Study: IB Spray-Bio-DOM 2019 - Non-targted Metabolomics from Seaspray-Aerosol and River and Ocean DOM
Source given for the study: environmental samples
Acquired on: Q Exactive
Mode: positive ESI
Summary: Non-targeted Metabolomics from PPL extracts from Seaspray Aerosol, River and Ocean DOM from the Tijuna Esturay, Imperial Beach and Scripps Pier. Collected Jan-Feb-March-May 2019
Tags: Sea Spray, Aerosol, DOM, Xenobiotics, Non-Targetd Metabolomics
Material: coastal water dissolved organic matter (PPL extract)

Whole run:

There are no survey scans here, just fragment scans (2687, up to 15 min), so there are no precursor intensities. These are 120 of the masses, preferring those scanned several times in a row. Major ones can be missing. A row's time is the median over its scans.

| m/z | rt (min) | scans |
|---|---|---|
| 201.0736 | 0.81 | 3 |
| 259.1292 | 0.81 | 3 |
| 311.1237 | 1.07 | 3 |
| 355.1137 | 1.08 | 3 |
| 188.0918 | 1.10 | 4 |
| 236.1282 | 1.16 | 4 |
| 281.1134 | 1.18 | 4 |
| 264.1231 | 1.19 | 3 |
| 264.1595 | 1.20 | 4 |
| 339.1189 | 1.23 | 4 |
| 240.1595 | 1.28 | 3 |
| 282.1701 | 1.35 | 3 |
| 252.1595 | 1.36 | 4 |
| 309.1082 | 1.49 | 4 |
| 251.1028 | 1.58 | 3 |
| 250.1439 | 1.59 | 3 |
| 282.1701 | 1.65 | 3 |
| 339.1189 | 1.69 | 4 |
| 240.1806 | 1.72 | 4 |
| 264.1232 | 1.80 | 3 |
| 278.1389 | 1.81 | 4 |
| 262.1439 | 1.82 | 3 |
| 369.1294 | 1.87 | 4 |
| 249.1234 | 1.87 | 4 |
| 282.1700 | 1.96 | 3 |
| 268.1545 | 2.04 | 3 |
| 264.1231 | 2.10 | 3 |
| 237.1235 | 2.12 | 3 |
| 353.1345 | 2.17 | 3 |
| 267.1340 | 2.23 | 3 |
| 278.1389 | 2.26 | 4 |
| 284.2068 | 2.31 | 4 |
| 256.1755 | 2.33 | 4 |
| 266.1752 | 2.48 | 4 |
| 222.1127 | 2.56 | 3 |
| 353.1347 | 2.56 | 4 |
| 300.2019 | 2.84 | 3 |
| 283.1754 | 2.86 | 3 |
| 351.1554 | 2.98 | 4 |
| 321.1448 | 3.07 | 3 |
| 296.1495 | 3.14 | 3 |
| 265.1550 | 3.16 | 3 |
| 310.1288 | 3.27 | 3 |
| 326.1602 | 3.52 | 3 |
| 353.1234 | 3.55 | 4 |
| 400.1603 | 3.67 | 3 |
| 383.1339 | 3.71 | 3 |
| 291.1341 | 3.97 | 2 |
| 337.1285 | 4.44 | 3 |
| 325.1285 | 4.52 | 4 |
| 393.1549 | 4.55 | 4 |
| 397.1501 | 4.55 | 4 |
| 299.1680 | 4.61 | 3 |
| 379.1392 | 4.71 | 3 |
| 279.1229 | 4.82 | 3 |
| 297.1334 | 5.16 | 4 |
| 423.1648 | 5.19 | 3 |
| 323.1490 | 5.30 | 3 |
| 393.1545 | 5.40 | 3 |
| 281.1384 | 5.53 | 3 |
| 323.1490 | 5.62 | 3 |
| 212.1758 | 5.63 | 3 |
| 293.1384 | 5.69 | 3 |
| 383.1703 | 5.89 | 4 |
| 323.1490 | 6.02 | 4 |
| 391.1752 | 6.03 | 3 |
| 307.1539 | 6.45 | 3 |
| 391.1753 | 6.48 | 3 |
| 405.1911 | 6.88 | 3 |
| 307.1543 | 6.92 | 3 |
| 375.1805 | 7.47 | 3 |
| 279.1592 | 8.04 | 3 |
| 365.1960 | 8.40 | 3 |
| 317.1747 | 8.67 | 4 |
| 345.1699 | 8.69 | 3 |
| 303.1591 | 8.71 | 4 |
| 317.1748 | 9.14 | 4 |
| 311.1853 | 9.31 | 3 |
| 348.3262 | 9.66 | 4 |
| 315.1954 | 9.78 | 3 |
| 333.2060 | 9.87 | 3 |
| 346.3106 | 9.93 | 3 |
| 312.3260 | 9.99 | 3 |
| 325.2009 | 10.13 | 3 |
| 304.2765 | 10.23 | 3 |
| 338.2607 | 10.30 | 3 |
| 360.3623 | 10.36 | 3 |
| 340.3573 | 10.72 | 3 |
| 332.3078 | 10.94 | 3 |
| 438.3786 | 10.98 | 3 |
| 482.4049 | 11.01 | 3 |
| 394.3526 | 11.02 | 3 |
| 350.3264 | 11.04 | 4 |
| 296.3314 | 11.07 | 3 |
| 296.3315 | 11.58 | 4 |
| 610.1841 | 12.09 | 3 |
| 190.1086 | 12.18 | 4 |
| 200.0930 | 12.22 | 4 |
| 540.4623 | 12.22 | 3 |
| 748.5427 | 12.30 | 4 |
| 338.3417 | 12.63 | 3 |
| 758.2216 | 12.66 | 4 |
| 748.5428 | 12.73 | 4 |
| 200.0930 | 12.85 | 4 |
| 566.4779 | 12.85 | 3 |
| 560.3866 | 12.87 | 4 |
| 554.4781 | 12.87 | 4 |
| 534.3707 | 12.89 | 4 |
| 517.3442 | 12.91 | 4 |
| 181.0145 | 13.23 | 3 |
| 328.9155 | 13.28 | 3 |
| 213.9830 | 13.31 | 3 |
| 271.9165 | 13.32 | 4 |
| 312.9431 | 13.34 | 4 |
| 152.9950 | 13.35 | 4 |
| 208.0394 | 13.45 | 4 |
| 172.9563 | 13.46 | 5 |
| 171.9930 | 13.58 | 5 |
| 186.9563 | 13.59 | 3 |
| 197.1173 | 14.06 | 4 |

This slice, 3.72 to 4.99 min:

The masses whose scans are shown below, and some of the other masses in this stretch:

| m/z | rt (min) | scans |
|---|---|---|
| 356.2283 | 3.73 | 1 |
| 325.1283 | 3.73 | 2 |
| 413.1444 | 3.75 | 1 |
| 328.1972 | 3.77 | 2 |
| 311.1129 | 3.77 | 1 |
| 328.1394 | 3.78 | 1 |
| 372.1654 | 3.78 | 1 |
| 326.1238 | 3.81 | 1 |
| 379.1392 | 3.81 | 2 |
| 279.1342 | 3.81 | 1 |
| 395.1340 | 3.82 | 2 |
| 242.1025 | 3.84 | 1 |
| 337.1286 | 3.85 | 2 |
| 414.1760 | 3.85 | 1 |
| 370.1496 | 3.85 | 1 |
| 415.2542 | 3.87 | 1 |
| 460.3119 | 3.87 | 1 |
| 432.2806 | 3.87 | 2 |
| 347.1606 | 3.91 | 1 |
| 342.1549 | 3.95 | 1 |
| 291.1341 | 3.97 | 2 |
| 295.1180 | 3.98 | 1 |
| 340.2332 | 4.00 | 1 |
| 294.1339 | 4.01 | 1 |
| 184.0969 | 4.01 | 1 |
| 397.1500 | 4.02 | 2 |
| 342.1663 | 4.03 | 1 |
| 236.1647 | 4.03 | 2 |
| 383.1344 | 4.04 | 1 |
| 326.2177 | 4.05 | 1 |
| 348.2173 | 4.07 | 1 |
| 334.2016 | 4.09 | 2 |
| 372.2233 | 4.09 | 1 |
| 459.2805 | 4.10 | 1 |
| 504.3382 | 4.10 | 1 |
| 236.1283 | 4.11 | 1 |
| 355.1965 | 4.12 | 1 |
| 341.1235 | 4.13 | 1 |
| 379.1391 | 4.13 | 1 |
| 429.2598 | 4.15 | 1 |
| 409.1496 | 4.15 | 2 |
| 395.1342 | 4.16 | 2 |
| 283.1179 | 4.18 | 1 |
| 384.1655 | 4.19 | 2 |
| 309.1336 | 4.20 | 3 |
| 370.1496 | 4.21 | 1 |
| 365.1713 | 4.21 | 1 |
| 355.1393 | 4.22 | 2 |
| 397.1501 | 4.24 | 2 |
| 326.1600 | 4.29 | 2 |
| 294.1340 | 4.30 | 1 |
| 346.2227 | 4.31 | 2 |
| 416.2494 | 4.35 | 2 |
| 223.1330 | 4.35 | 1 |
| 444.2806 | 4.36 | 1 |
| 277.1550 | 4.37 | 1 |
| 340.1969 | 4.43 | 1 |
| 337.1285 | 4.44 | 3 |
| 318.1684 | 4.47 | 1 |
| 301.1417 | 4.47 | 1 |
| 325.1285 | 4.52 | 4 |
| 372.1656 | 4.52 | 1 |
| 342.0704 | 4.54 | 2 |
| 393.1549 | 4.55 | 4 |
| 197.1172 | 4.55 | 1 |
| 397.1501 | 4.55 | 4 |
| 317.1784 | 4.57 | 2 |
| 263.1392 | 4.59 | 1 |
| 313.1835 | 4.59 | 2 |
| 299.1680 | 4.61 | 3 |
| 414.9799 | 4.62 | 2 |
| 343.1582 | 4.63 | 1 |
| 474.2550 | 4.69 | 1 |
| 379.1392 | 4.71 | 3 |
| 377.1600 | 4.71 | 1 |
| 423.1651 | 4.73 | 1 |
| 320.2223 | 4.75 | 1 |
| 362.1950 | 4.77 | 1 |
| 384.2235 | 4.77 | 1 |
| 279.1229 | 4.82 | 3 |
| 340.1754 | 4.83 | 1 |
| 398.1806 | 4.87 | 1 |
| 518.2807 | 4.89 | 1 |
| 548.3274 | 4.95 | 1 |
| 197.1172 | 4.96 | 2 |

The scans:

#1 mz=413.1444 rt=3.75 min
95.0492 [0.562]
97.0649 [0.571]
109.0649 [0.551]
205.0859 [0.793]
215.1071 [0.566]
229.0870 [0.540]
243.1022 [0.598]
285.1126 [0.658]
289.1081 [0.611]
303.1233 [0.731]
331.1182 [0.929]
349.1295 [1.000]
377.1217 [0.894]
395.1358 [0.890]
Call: C19H25O10+; most likely C19H24O10 as [M+H]+. No structure assigned. Confidence 0.92.
Annotated peaks:
- 349.1295: C18H21O7+ loss of CH2O2 + H2O
- 331.1182: C18H19O6+
- 303.1233: C17H19O5+
- 289.1081: C16H17O5+
- 285.1126: C17H17O4+
- 243.1022: C15H15O3+
- 229.0870: C14H13O3+
- 215.1071: C14H15O2+
- 205.0859: C12H13O3+
- 109.0649: C7H9O+
- 97.0649: C6H9O+
- 95.0492: C6H7O+

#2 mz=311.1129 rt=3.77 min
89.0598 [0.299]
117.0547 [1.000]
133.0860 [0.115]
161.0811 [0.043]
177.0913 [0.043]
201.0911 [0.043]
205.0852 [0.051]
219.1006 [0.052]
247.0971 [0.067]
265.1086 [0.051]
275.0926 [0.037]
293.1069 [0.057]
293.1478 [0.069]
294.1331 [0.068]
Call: C15H19O7+; most likely C15H18O7 as [M+H]+. No structure assigned. Confidence 0.94.
Annotated peaks:
- 247.0971: C14H15O4+ loss of CH2O2 + H2O
- 205.0852: C12H13O3+
- 201.0911: C13H13O2+
- 177.0913: C11H13O2+
- 161.0811: C7H13O4+
- 133.0860: C6H13O3+
- 117.0547: C5H9O3+
- 89.0598: C4H9O2+

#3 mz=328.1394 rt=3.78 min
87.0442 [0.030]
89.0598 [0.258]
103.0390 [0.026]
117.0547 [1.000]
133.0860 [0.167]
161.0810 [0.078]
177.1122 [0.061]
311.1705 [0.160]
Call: Comes out with scan 2, and together they fit one molecule, C15H18O7, as [M+H]+ there and [M+NH4]+ here. The ion is then C15H22NO7+.
Annotated peaks:
- 177.1122: C8H17O4+
- 161.0810: C7H13O4+
- 133.0860: C6H13O3+
- 117.0547: C5H9O3+
- 89.0598: C4H9O2+

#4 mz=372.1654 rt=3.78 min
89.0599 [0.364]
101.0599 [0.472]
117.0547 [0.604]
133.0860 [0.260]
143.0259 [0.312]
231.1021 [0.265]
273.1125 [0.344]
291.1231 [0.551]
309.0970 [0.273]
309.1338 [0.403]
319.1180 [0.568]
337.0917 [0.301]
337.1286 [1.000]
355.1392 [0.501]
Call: Composition C17H26NO8+; not identified further. Confidence 1.00.
Annotated peaks:
- 355.1392: C17H23O8+ loss of NH3
- 337.1286: C17H21O7+ loss of H2O + NH3
- 319.1180: C17H19O6+ loss of 2 H2O + NH3
- 309.1338: C16H21O6+ loss of CH5NO2
- 309.0970: C15H17O7+
- 291.1231: C16H19O5+
- 273.1125: C16H17O4+
- 231.1021: C14H15O3+
- 133.0860: C6H13O3+
- 117.0547: C5H9O3+
- 101.0599: C5H9O2+
- 89.0599: C4H9O2+

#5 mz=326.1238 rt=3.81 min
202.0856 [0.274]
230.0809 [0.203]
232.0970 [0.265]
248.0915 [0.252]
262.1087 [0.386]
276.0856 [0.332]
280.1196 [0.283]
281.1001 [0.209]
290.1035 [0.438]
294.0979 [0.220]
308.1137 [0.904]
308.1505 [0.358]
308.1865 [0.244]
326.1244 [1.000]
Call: Composition C15H20NO7+; not identified further. Confidence 1.00.
Annotated peaks:
- 326.1244: precursor
- 308.1137: C15H18NO6+ loss of H2O
- 294.0979: C14H16NO6+ loss of CH4O
- 290.1035: C15H16NO5+ loss of 2 H2O
- 248.0915: C13H14NO4+ loss of C2H6O3
- 232.0970: C13H14NO3+ loss of C2H6O4
- 230.0809: C13H12NO3+
- 202.0856: C12H12NO2+

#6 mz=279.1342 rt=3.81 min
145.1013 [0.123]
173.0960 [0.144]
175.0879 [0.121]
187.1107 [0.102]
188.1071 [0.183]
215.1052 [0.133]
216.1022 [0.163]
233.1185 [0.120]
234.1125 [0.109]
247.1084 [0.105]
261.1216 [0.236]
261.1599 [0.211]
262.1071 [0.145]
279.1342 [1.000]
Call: Best ion formula, uncertain: C14H19N2O4+. Confidence 0.90.
Annotated peaks:
- 279.1342: precursor
- 262.1071: C14H16NO4+ loss of NH3
- 247.1084: C13H15N2O3+ loss of CH4O
- 234.1125: C13H16NO3+ loss of CH3NO
- 216.1022: C13H14NO2+ loss of CH5NO2
- 188.1071: C12H14NO+ loss of C2H5NO3
- 173.0960: C12H13O+

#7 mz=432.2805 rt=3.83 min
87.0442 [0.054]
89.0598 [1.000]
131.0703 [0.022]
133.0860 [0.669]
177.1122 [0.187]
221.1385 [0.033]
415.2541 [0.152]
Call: Likely Nonaethylene glycol, OCCOCCOCCOCCOCCOCCOCCOCCOCCO (C18H38O10, [M+NH4]+). Confidence 0.72. Class: Organooxygen compounds.
Possible structures for C18H38O10 [M+NH4]+ (probability):
- Nonaethylene glycol, OCCOCCOCCOCCOCCOCCOCCOCCOCCO: 72%
- other: 28%
Annotated peaks:
- 415.2541: C18H39O10+ loss of NH3
- 177.1122: C8H17O4+ from *CCOCCOCCOCCO
- 133.0860: C6H13O3+ from *CCOCCOCCO
- 89.0598: C4H9O2+ from *CCOCCO
- 87.0442: C4H7O2+

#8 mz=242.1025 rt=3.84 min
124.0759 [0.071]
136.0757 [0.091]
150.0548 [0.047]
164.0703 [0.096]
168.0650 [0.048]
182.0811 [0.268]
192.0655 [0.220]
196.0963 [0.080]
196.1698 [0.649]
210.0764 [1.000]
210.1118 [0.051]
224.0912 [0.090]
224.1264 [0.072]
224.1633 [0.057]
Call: C11H16NO5+; most likely C11H15NO5 as [M+H]+. No structure assigned. Confidence 0.85.
Annotated peaks:
- 224.0912: C11H14NO4+ loss of H2O
- 210.0764: C10H12NO4+ loss of CH4O
- 196.0963: C10H14NO3+ loss of CH2O2
- 192.0655: C10H10NO3+
- 182.0811: C9H12NO3+ loss of C2H4O2
- 168.0650: C8H10NO3+ loss of C3H6O2
- 164.0703: C9H10NO2+ loss of C2H6O3
- 150.0548: C8H8NO2+ loss of C3H8O3
- 136.0757: C8H10NO+
- 124.0759: C7H10NO+

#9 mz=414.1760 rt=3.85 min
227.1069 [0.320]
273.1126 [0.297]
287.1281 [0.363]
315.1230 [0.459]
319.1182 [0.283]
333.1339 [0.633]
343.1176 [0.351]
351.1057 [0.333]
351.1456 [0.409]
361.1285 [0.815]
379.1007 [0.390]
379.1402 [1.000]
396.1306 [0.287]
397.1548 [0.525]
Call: C19H28NO9+; most likely C19H24O9 as [M+NH4]+. No structure assigned. Confidence 0.94.
Annotated peaks:
- 379.1402: C19H23O8+ loss of H2O + NH3
- 361.1285: C19H21O7+ loss of 2 H2O + NH3
- 343.1176: C19H19O6+
- 333.1339: C18H21O6+
- 319.1182: C17H19O6+
- 315.1230: C18H19O5+
- 287.1281: C17H19O4+
- 273.1126: C16H17O4+
- 227.1069: C15H15O2+

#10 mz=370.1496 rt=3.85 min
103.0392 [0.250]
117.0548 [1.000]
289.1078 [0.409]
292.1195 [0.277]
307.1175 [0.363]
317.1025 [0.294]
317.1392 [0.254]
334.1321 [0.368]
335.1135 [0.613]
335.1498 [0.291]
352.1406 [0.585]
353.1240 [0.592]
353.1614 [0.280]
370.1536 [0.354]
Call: Composition C17H24NO8+; not identified further. Confidence 0.99.
Annotated peaks:
- 370.1536: precursor
- 353.1240: C17H21O8+ loss of NH3
- 335.1135: C17H19O7+ loss of H2O + NH3
- 317.1025: C17H17O6+ loss of 2 H2O + NH3
- 307.1175: C16H19O6+ loss of CH5NO2
- 289.1078: C16H17O5+
- 117.0548: C5H9O3+
- 103.0392: C4H7O3+

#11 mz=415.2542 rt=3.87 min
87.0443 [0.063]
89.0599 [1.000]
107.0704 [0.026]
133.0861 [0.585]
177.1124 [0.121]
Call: Elutes with scan 7, and the two masses fit one molecule, C18H38O10, as [M+NH4]+ there and [M+H]+ here. Level 3: C18H38O10 | [M+H]+ | Nonaethylene glycol or isomer | OCCOCCOCCOCCOCCOCCOCCOCCOCCO.
Annotated peaks:
- 177.1124: C8H17O4+
- 133.0861: C6H13O3+
- 107.0704: C4H11O3+
- 89.0599: C4H9O2+
- 87.0443: C4H7O2+

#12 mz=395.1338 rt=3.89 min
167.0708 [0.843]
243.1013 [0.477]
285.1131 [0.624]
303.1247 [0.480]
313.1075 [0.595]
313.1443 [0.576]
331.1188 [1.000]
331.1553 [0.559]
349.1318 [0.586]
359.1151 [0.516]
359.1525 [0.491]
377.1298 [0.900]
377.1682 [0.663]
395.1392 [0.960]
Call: Elutes with scan 1, and the two masses fit one molecule, C19H24O10, as [M+H]+ there and [M+H-H2O]+ here. That would make the ion C19H23O9+.
Annotated peaks:
- 331.1188: C18H19O6+ loss of CH2O2 + H2O
- 313.1075: C18H17O5+
- 285.1131: C17H17O4+
- 243.1013: C15H15O3+
- 167.0708: C9H11O3+

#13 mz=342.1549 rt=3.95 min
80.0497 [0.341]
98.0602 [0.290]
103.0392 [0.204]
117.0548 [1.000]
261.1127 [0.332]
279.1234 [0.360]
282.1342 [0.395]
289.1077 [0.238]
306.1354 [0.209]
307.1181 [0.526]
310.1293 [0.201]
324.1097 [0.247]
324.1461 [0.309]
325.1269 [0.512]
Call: Composition C16H24NO7+; not identified further. Confidence 1.00.
Annotated peaks:
- 310.1293: C15H20NO6+ loss of CH4O
- 307.1181: C16H19O6+ loss of H2O + NH3
- 289.1077: C16H17O5+ loss of 2 H2O + NH3
- 282.1342: C14H20NO5+ loss of C2H4O2
- 279.1234: C15H19O5+ loss of CH5NO2
- 261.1127: C15H17O4+
- 117.0548: C5H9O3+
- 103.0392: C4H7O3+
- 98.0602: C5H8NO+
- 80.0497: C5H6N+

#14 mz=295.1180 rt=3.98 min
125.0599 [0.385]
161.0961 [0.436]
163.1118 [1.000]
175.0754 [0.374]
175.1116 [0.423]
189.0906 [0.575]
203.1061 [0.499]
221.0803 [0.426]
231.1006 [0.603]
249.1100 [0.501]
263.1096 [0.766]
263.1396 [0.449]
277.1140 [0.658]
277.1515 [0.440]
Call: Composition C15H19O6+; not identified further. Confidence 0.90.
Annotated peaks:
- 221.0803: C12H13O4+ loss of C3H6O2
- 203.1061: C13H15O2+ loss of C2H4O4
- 189.0906: C12H13O2+
- 175.1116: C12H15O+
- 175.0754: C11H11O2+
- 163.1118: C11H15O+
- 161.0961: C11H13O+
- 125.0599: C7H9O2+

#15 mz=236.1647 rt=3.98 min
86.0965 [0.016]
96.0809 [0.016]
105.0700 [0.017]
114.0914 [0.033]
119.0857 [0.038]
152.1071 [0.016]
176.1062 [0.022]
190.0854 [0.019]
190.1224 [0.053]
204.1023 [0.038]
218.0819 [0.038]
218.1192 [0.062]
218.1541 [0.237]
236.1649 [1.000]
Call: Composition C14H22NO2+; not identified further. Confidence 1.00.
Annotated peaks:
- 236.1649: precursor
- 218.1541: C14H20NO+ loss of H2O
- 190.1224: C12H16NO+ loss of C2H6O
- 176.1062: C11H14NO+ loss of C3H8O
- 152.1071: C9H14NO+ loss of C5H8O
- 119.0857: C9H11+
- 114.0914: C6H12NO+
- 105.0700: C8H9+
- 96.0809: C6H10N+
- 86.0965: C5H12N+

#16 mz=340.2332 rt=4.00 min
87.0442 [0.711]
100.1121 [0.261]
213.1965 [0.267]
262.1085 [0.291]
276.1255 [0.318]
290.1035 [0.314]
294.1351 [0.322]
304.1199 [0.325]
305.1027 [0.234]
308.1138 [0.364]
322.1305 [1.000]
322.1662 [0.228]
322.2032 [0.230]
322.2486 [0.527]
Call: Best ion formula, uncertain: C15H34NO7+. Another ion of the same compound would help confirm this.

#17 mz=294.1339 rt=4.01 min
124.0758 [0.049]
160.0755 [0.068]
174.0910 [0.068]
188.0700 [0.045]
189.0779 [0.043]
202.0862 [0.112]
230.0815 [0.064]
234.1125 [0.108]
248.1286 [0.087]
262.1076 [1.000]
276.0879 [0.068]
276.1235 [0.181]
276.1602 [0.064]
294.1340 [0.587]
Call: Composition C15H20NO5+; not identified further. Confidence 1.00.
Annotated peaks:
- 294.1340: precursor
- 276.1235: C15H18NO4+ loss of H2O
- 262.1076: C14H16NO4+ loss of CH4O
- 248.1286: C14H18NO3+ loss of CH2O2
- 234.1125: C13H16NO3+ loss of C2H4O2
- 230.0815: C13H12NO3+
- 202.0862: C12H12NO2+ loss of C3H8O3
- 188.0700: C11H10NO2+
- 174.0910: C11H12NO+
- 160.0755: C10H10NO+
- 124.0758: C7H10NO+

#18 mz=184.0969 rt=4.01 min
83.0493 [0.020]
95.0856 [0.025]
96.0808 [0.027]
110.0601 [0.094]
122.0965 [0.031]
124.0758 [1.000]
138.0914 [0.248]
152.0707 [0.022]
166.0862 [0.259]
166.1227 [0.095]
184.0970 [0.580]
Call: Composition C9H14NO3+; not identified further. Confidence 1.00.
Annotated peaks:
- 184.0970: precursor
- 166.0862: C9H12NO2+ loss of H2O
- 138.0914: C8H12NO+ loss of CH2O2
- 124.0758: C7H10NO+ loss of C2H4O2
- 110.0601: C6H8NO+ loss of C3H6O2

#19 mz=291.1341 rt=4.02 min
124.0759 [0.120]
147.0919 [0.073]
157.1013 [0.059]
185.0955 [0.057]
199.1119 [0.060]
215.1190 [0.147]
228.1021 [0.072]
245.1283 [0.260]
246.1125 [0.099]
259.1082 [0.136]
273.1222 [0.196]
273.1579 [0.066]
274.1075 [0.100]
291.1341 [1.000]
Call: Composition C15H19N2O4+; not identified further. Confidence 0.99.
Annotated peaks:
- 291.1341: precursor
- 274.1075: C15H16NO4+ loss of NH3
- 259.1082: C14H15N2O3+ loss of CH4O
- 246.1125: C14H16NO3+ loss of CH3NO
- 245.1283: C14H17N2O2+ loss of CH2O2
- 228.1021: C14H14NO2+ loss of CH5NO2
- 215.1190: C13H15N2O+ loss of C2H4O3
- 199.1119: C14H15O+ loss of CH4N2O3
- 185.0955: C13H13O+
- 157.1013: C12H13+
- 147.0919: C9H11N2+
- 124.0759: C7H10NO+

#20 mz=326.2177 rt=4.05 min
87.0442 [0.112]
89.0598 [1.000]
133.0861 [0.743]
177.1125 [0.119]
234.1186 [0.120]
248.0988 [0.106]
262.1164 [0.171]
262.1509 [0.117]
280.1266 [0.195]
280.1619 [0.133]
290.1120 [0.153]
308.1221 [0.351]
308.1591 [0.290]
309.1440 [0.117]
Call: C14H32NO7+; most likely C14H28O7 as [M+NH4]+. No structure assigned. This scan alone may not settle the call. Confidence 0.86.
Possible structures for C14H28O7 [M+NH4]+ (probability):
- CCOCCOCCOCCOCCOCCOC(C)=O: 11%
- CCOC(COCCOCCOCCOC(C)=O)OCC (in silico): 4%
- 21-Crown-7, C1COCCOCCOCCOCCOCCOCCO1: 3%
- other: 82%
Annotated peaks:
- 177.1125: C8H17O4+
- 133.0861: C6H13O3+
- 89.0598: C4H9O2+
- 87.0442: C4H7O2+

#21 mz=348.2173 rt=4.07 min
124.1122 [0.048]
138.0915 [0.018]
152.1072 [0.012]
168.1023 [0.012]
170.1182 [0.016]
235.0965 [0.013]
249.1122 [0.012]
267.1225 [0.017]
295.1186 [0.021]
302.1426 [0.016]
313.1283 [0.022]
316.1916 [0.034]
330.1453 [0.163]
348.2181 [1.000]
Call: Best ion formula, uncertain: C20H30NO4+.

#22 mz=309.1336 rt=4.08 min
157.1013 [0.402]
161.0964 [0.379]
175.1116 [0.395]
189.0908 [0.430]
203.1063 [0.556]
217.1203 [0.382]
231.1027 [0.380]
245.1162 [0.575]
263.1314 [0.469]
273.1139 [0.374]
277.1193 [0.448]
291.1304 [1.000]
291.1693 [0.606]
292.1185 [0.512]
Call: C16H21O6+; most likely C16H20O6 as [M+H]+. No structure assigned. Confidence 0.79.
Possible structures for C16H20O6 [M+H]+ (probability):
- Cornexistin, CC=C1CC2=C(C(=O)OC2=O)C(CCC)C(O)C(=O)CC1O: 34%
- CC12CCC(O)C3(C)C(=O)OC(C(O)C4COC(=O)C=C41)C23 (in silico): 3%
- other: 63%
Annotated peaks:
- 231.1027: C14H15O3+ loss of C2H6O3
- 203.1063: C13H15O2+
- 189.0908: C12H13O2+
- 175.1116: C12H15O+
- 161.0964: C11H13O+
- 157.1013: C12H13+

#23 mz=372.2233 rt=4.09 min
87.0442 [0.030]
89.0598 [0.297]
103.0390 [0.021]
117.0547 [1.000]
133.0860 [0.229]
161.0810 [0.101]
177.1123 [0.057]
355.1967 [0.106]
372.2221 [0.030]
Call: Likely COC(=O)COCCOCCOCCOCCOCCOCCO (C15H30O9, [M+NH4]+). Confidence 0.73.
Possible structures for C15H30O9 [M+NH4]+ (probability):
- COC(=O)COCCOCCOCCOCCOCCOCCO: 73%
- O=C(O)CCOCCOCCOCCOCCOCCOCCO: 5%
- other: 22%
Annotated peaks:
- 372.2221: precursor
- 355.1967: C15H31O9+ loss of NH3
- 177.1123: C8H17O4+ from *CCOCCOCCOCCO
- 161.0810: C7H13O4+
- 133.0860: C6H13O3+ from *CCOCCOCCO
- 117.0547: C5H9O3+
- 89.0598: C4H9O2+ from *CCOCCO

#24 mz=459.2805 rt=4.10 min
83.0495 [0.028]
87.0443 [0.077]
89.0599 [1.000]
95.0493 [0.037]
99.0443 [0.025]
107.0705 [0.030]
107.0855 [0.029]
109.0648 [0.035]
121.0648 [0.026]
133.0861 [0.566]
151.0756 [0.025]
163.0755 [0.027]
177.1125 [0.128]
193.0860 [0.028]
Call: Likely decaethylene glycol, OCCOCCOCCOCCOCCOCCOCCOCCOCCOCCO (C20H42O11, [M+H]+). Confidence 0.76. Class: Organooxygen compounds.
Possible structures for C20H42O11 [M+H]+ (probability):
- decaethylene glycol, OCCOCCOCCOCCOCCOCCOCCOCCOCCOCCO: 76%
- other: 24%
Annotated peaks:
- 177.1125: C8H17O4+ from *CCOCCOCCOCCO
- 133.0861: C6H13O3+ from *CCOCCOCCO
- 89.0599: C4H9O2+ from *CCOCCO
- 87.0443: C4H7O2+

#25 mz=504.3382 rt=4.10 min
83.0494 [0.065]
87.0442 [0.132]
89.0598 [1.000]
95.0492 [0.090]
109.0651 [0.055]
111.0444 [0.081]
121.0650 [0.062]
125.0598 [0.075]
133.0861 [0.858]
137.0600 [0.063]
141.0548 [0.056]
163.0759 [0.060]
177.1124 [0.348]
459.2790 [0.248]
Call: Tentatively CCOCCOCCOCCOCCOCCOCCOCCOCCOCCOCCO (C22H46O11, [M+NH4]+). Confidence 0.59. Class: Organooxygen compounds.
Possible structures for C22H46O11 [M+NH4]+ (probability):
- CCOCCOCCOCCOCCOCCOCCOCCOCCOCCOCCO: 59%
- OCCOCCOCCOCCOCCCCOCCOCCOCCOCCOCCO: 3%
- other: 38%
Annotated peaks:
- 459.2790: C20H43O11+ loss of C2H7N
- 177.1124: C8H17O4+
- 163.0759: C10H11O2+
- 141.0548: C7H9O3+
- 137.0600: C8H9O2+
- 133.0861: C6H13O3+
- 125.0598: C7H9O2+
- 121.0650: C8H9O+
- 111.0444: C6H7O2+
- 109.0651: C7H9O+
- 95.0492: C6H7O+
- 89.0598: C4H9O2+
- 87.0442: C4H7O2+
- 83.0494: C5H7O+

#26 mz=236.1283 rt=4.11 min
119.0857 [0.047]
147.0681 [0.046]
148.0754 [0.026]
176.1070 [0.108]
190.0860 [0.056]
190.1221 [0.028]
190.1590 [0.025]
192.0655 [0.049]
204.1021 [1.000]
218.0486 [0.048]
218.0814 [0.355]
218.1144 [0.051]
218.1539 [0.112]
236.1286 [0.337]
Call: C13H18NO3+; most likely C13H17NO3 as [M+H]+. No structure assigned. Confidence 0.86.
Annotated peaks:
- 236.1286: precursor
- 204.1021: C12H14NO2+ loss of CH4O
- 192.0655: C10H10NO3+ loss of C3H8
- 190.0860: C11H12NO2+ loss of C2H6O
- 176.1070: C11H14NO+ loss of C2H4O2
- 119.0857: C9H11+

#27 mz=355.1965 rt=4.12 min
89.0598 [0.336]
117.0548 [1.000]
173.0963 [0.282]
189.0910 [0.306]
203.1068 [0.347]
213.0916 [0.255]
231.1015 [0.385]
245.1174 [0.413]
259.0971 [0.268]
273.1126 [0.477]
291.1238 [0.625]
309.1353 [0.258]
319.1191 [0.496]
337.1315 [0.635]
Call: Appears at about the same time as scan 23, and the two masses fit one molecule, C15H30O9, as [M+NH4]+ there and [M+H]+ here. So this ion is probably C15H31O9+.

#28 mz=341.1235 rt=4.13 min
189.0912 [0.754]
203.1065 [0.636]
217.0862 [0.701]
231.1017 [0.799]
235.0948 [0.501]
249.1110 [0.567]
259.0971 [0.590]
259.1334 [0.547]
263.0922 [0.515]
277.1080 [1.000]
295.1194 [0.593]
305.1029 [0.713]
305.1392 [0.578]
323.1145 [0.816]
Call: C16H21O8+; most likely C16H20O8 as [M+H]+. No structure assigned. Confidence 0.95.
Annotated peaks:
- 305.1029: C16H17O6+ loss of 2 H2O
- 277.1080: C15H17O5+ loss of CH2O2 + H2O
- 263.0922: C14H15O5+ loss of C2H6O3
- 259.0971: C15H15O4+
- 231.1017: C14H15O3+
- 217.0862: C13H13O3+
- 203.1065: C13H15O2+
- 189.0912: C12H13O2+

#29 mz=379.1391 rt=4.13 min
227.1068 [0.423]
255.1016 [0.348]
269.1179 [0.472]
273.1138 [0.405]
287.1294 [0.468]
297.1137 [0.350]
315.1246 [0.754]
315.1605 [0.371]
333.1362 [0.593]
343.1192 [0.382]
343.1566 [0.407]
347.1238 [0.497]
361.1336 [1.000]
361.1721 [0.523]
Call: Composition C19H23O8+; not identified further. Confidence 0.98.
Annotated peaks:
- 269.1179: C17H17O3+
- 255.1016: C16H15O3+
- 227.1068: C15H15O2+

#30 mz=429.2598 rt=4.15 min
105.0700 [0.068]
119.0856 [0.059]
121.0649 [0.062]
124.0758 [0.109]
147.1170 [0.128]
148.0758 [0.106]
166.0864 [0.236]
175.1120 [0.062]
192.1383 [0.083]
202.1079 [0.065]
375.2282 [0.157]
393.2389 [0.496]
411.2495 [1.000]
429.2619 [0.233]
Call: C21H37N2O7+; most likely C21H36N2O7 as [M+H]+. No structure assigned. Confidence 0.98.
Annotated peaks:
- 429.2619: precursor
- 411.2495: C21H35N2O6+ loss of H2O
- 393.2389: C21H33N2O5+ loss of 2 H2O
- 375.2282: C21H31N2O4+ loss of 3 H2O
- 202.1079: C9H16NO4+
- 192.1383: C12H18NO+
- 175.1120: C12H15O+
- 166.0864: C9H12NO2+
- 148.0758: C9H10NO+
- 147.1170: C11H15+
- 124.0758: C7H10NO+
- 121.0649: C8H9O+
- 119.0856: C9H11+
- 105.0700: C8H9+

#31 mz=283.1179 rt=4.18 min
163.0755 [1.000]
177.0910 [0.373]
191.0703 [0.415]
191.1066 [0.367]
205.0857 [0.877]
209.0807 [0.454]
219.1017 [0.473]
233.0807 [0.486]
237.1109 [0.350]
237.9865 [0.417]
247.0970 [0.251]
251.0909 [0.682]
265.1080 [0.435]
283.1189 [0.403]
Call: Composition C14H19O6+; not identified further. Confidence 1.00.
Annotated peaks:
- 283.1189: precursor
- 265.1080: C14H17O5+ loss of H2O
- 251.0909: C13H15O5+ loss of CH4O
- 247.0970: C14H15O4+ loss of 2 H2O
- 233.0807: C13H13O4+
- 219.1017: C13H15O3+ loss of CH2O2 + H2O
- 209.0807: C11H13O4+ loss of C3H6O2
- 205.0857: C12H13O3+ loss of C2H6O3
- 191.1066: C12H15O2+ loss of C2H4O4
- 191.0703: C11H11O3+ loss of C3H8O3
- 177.0910: C11H13O2+
- 163.0755: C10H11O2+

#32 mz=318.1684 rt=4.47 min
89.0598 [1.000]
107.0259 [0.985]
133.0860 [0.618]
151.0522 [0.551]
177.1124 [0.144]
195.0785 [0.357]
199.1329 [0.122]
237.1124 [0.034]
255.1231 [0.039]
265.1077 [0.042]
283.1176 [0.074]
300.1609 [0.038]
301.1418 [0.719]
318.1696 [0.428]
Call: Tentatively OCCOCCOCCOCCOCCOCCCl (C12H25ClO6, [M+NH4]+). Confidence 0.55.
Possible structures for C12H25ClO6 [M+NH4]+ (probability):
- OCCOCCOCCOCCOCCOCCCl: 55%
- other: 45%
Annotated peaks:
- 318.1696: precursor
- 301.1418: C12H26ClO6+ loss of NH3
- 199.1329: C11H19O3+
- 151.0522: C6H12ClO2+
- 133.0860: C6H13O3+
- 107.0259: C4H8ClO+
- 89.0598: C4H9O2+

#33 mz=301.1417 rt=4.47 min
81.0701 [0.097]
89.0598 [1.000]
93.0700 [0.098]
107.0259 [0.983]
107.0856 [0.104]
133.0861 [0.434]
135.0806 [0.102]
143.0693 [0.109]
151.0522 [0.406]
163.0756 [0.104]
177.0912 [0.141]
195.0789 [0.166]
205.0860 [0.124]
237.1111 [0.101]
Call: Appears at about the same time as scan 32, and the two masses fit one molecule, C12H25ClO6, as [M+NH4]+ there and [M+H]+ here. The ion is then C12H26ClO6+.
Possible structures for C12H25ClO6 [M+H]+ (probability):
- OCCOCCOCCOCCOCCOCCCl: 39%
- other: 61%
Annotated peaks:
- 195.0789: C8H16ClO3+
- 151.0522: C6H12ClO2+
- 135.0806: C9H11O+
- 133.0861: C6H13O3+
- 107.0856: C8H11+
- 107.0259: C4H8ClO+
- 93.0700: C7H9+
- 89.0598: C4H9O2+
- 81.0701: C6H9+

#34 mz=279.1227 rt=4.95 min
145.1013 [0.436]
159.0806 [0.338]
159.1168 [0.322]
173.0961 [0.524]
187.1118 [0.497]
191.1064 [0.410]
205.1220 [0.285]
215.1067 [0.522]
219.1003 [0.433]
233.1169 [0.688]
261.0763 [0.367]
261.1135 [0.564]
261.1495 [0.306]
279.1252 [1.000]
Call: Neutral losses: CH2O2 to 233.1169, CH2O2 + H2O to 215.1067, C2H2O3 to 205.1220. Small ions: 159.1168 C12H15+.

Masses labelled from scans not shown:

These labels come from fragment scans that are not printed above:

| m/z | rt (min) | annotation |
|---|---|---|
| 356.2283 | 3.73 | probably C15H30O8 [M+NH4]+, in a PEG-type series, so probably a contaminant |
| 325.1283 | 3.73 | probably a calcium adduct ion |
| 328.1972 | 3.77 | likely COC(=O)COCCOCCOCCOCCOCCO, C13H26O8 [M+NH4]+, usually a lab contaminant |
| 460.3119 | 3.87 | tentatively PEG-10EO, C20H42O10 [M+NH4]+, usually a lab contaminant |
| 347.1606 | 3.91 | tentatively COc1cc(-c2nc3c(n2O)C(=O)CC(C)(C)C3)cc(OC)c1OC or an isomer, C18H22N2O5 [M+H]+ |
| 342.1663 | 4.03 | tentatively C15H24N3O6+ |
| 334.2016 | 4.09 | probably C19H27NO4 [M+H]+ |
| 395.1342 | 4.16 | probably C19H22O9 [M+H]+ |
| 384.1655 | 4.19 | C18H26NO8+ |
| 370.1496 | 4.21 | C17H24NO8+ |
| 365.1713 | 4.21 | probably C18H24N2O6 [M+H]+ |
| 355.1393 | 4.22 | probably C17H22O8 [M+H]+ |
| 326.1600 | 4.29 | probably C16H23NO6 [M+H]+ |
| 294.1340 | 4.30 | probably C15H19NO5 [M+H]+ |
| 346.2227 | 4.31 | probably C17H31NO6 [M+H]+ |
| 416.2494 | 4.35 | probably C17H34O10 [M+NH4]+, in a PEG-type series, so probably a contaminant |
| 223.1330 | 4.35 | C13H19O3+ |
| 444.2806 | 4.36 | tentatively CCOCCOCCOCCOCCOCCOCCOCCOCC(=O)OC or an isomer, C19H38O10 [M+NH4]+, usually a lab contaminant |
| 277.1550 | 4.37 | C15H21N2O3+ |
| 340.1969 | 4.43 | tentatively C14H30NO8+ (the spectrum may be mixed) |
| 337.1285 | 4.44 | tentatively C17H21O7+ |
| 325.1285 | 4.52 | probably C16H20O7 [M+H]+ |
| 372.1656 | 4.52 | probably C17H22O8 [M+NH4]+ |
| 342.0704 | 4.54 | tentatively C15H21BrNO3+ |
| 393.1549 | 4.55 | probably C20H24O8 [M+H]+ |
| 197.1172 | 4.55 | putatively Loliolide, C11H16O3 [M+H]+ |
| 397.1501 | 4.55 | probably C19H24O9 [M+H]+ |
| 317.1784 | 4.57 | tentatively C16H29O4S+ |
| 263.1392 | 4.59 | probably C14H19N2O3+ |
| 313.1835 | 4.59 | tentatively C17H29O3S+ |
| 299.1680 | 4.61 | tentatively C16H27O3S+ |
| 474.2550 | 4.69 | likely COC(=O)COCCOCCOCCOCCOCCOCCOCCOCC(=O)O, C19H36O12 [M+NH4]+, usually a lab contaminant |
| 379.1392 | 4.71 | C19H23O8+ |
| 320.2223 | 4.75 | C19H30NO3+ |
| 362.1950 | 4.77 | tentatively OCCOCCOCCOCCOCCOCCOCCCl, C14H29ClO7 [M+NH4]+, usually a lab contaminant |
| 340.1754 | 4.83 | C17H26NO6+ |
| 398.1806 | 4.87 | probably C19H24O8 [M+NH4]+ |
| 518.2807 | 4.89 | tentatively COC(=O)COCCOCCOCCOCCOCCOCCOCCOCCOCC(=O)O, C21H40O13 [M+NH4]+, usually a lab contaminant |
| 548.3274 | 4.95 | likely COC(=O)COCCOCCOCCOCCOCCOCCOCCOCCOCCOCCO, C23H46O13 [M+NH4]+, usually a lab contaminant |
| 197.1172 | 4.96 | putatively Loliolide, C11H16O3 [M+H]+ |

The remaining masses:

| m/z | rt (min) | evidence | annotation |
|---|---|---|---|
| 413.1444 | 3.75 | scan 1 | probably C19H24O10 [M+H]+ |
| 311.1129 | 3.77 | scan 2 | probably C15H18O7 [M+H]+ |
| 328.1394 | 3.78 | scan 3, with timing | probably [M+NH4]+ of the molecule that gives 311.1129 (C15H18O7) |
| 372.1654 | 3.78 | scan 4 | C17H26NO8+ |
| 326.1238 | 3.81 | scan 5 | C15H20NO7+ |
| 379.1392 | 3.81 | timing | probably [M+H-H2O]+ of the molecule that gives 414.1760 (C19H24O9) |
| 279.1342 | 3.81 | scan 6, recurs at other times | tentatively C14H19N2O4+ (perhaps background, or a peak's tail) |
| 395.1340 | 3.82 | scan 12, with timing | probably [M+H-H2O]+ of the molecule that gives 413.1444 (C19H24O10) |
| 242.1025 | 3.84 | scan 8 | probably C11H15NO5 [M+H]+ |
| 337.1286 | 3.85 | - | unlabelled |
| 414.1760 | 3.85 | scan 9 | probably C19H24O9 [M+NH4]+ |
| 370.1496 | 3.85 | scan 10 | C17H24NO8+ |
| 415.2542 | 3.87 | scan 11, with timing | probably [M+H]+ of the molecule that gives 432.2806 (likely Nonaethylene glycol), usually a lab contaminant |
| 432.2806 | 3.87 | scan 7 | likely Nonaethylene glycol, C18H38O10 [M+NH4]+, usually a lab contaminant |
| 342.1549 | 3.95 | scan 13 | C16H24NO7+ |
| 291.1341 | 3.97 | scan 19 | C15H19N2O4+ |
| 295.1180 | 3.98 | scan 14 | C15H19O6+ |
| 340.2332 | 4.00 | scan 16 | tentatively C15H34NO7+ |
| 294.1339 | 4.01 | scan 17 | C15H20NO5+ |
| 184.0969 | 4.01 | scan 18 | C9H14NO3+ |
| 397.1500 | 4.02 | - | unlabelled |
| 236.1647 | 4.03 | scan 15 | C14H22NO2+ |
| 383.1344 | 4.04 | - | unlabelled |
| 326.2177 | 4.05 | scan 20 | probably C14H28O7 [M+NH4]+ |
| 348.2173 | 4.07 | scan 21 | tentatively C20H30NO4+ |
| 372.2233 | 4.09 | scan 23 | likely COC(=O)COCCOCCOCCOCCOCCOCCO, C15H30O9 [M+NH4]+, usually a lab contaminant |
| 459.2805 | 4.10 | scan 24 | likely decaethylene glycol, C20H42O11 [M+H]+, usually a lab contaminant |
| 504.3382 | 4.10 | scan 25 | tentatively CCOCCOCCOCCOCCOCCOCCOCCOCCOCCOCCO, C22H46O11 [M+NH4]+, usually a lab contaminant |
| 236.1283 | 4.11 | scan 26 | probably C13H17NO3 [M+H]+ |
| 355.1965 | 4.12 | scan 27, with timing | probably [M+H]+ of the molecule that gives 372.2233 (likely COC(=O)COCCOCCOCCOCCOCCOCCO), usually a lab contaminant |
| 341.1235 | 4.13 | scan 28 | probably C16H20O8 [M+H]+ |
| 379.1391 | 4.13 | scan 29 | C19H23O8+ |
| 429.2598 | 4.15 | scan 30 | probably C21H36N2O7 [M+H]+ |
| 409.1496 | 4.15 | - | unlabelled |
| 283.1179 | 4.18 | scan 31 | C14H19O6+ |
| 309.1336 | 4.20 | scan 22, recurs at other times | probably C16H20O6 [M+H]+ (perhaps background, or a peak's tail) |
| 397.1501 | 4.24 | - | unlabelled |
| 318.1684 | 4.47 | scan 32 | tentatively OCCOCCOCCOCCOCCOCCCl, C12H25ClO6 [M+NH4]+, usually a lab contaminant |
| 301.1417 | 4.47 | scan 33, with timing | probably [M+H]+ of the molecule that gives 318.1684 (tentatively OCCOCCOCCOCCOCCOCCCl), usually a lab contaminant |
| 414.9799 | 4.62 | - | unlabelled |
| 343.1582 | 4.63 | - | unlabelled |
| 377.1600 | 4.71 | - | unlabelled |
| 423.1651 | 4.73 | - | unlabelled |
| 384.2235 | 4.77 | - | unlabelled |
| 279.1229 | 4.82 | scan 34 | unlabelled |

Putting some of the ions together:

- At 3.75 min, 2 masses probably come from one molecule, C19H24O10: 413.1444 [M+H]+ and 395.1340 [M+H-H2O]+.
- At 3.77 min, 2 masses probably come from one molecule, C15H18O7: 311.1129 [M+H]+ and 328.1394 [M+NH4]+.
- At 3.85 min, 2 masses probably come from one molecule, C19H24O9: 414.1760 [M+NH4]+ and 379.1392 [M+H-H2O]+.
- At 3.87 min, 2 masses probably come from one molecule, likely Nonaethylene glycol (C18H38O10), usually a lab contaminant: 432.2806 [M+NH4]+ and 415.2542 [M+H]+.
- At 4.09 min, 2 masses probably come from one molecule, likely COC(=O)COCCOCCOCCOCCOCCOCCO (C15H30O9), usually a lab contaminant: 372.2233 [M+NH4]+ and 355.1965 [M+H]+.
- At 4.47 min, 2 masses probably come from one molecule, tentatively OCCOCCOCCOCCOCCOCCCl (C12H25ClO6), usually a lab contaminant: 318.1684 [M+NH4]+ and 301.1417 [M+H]+.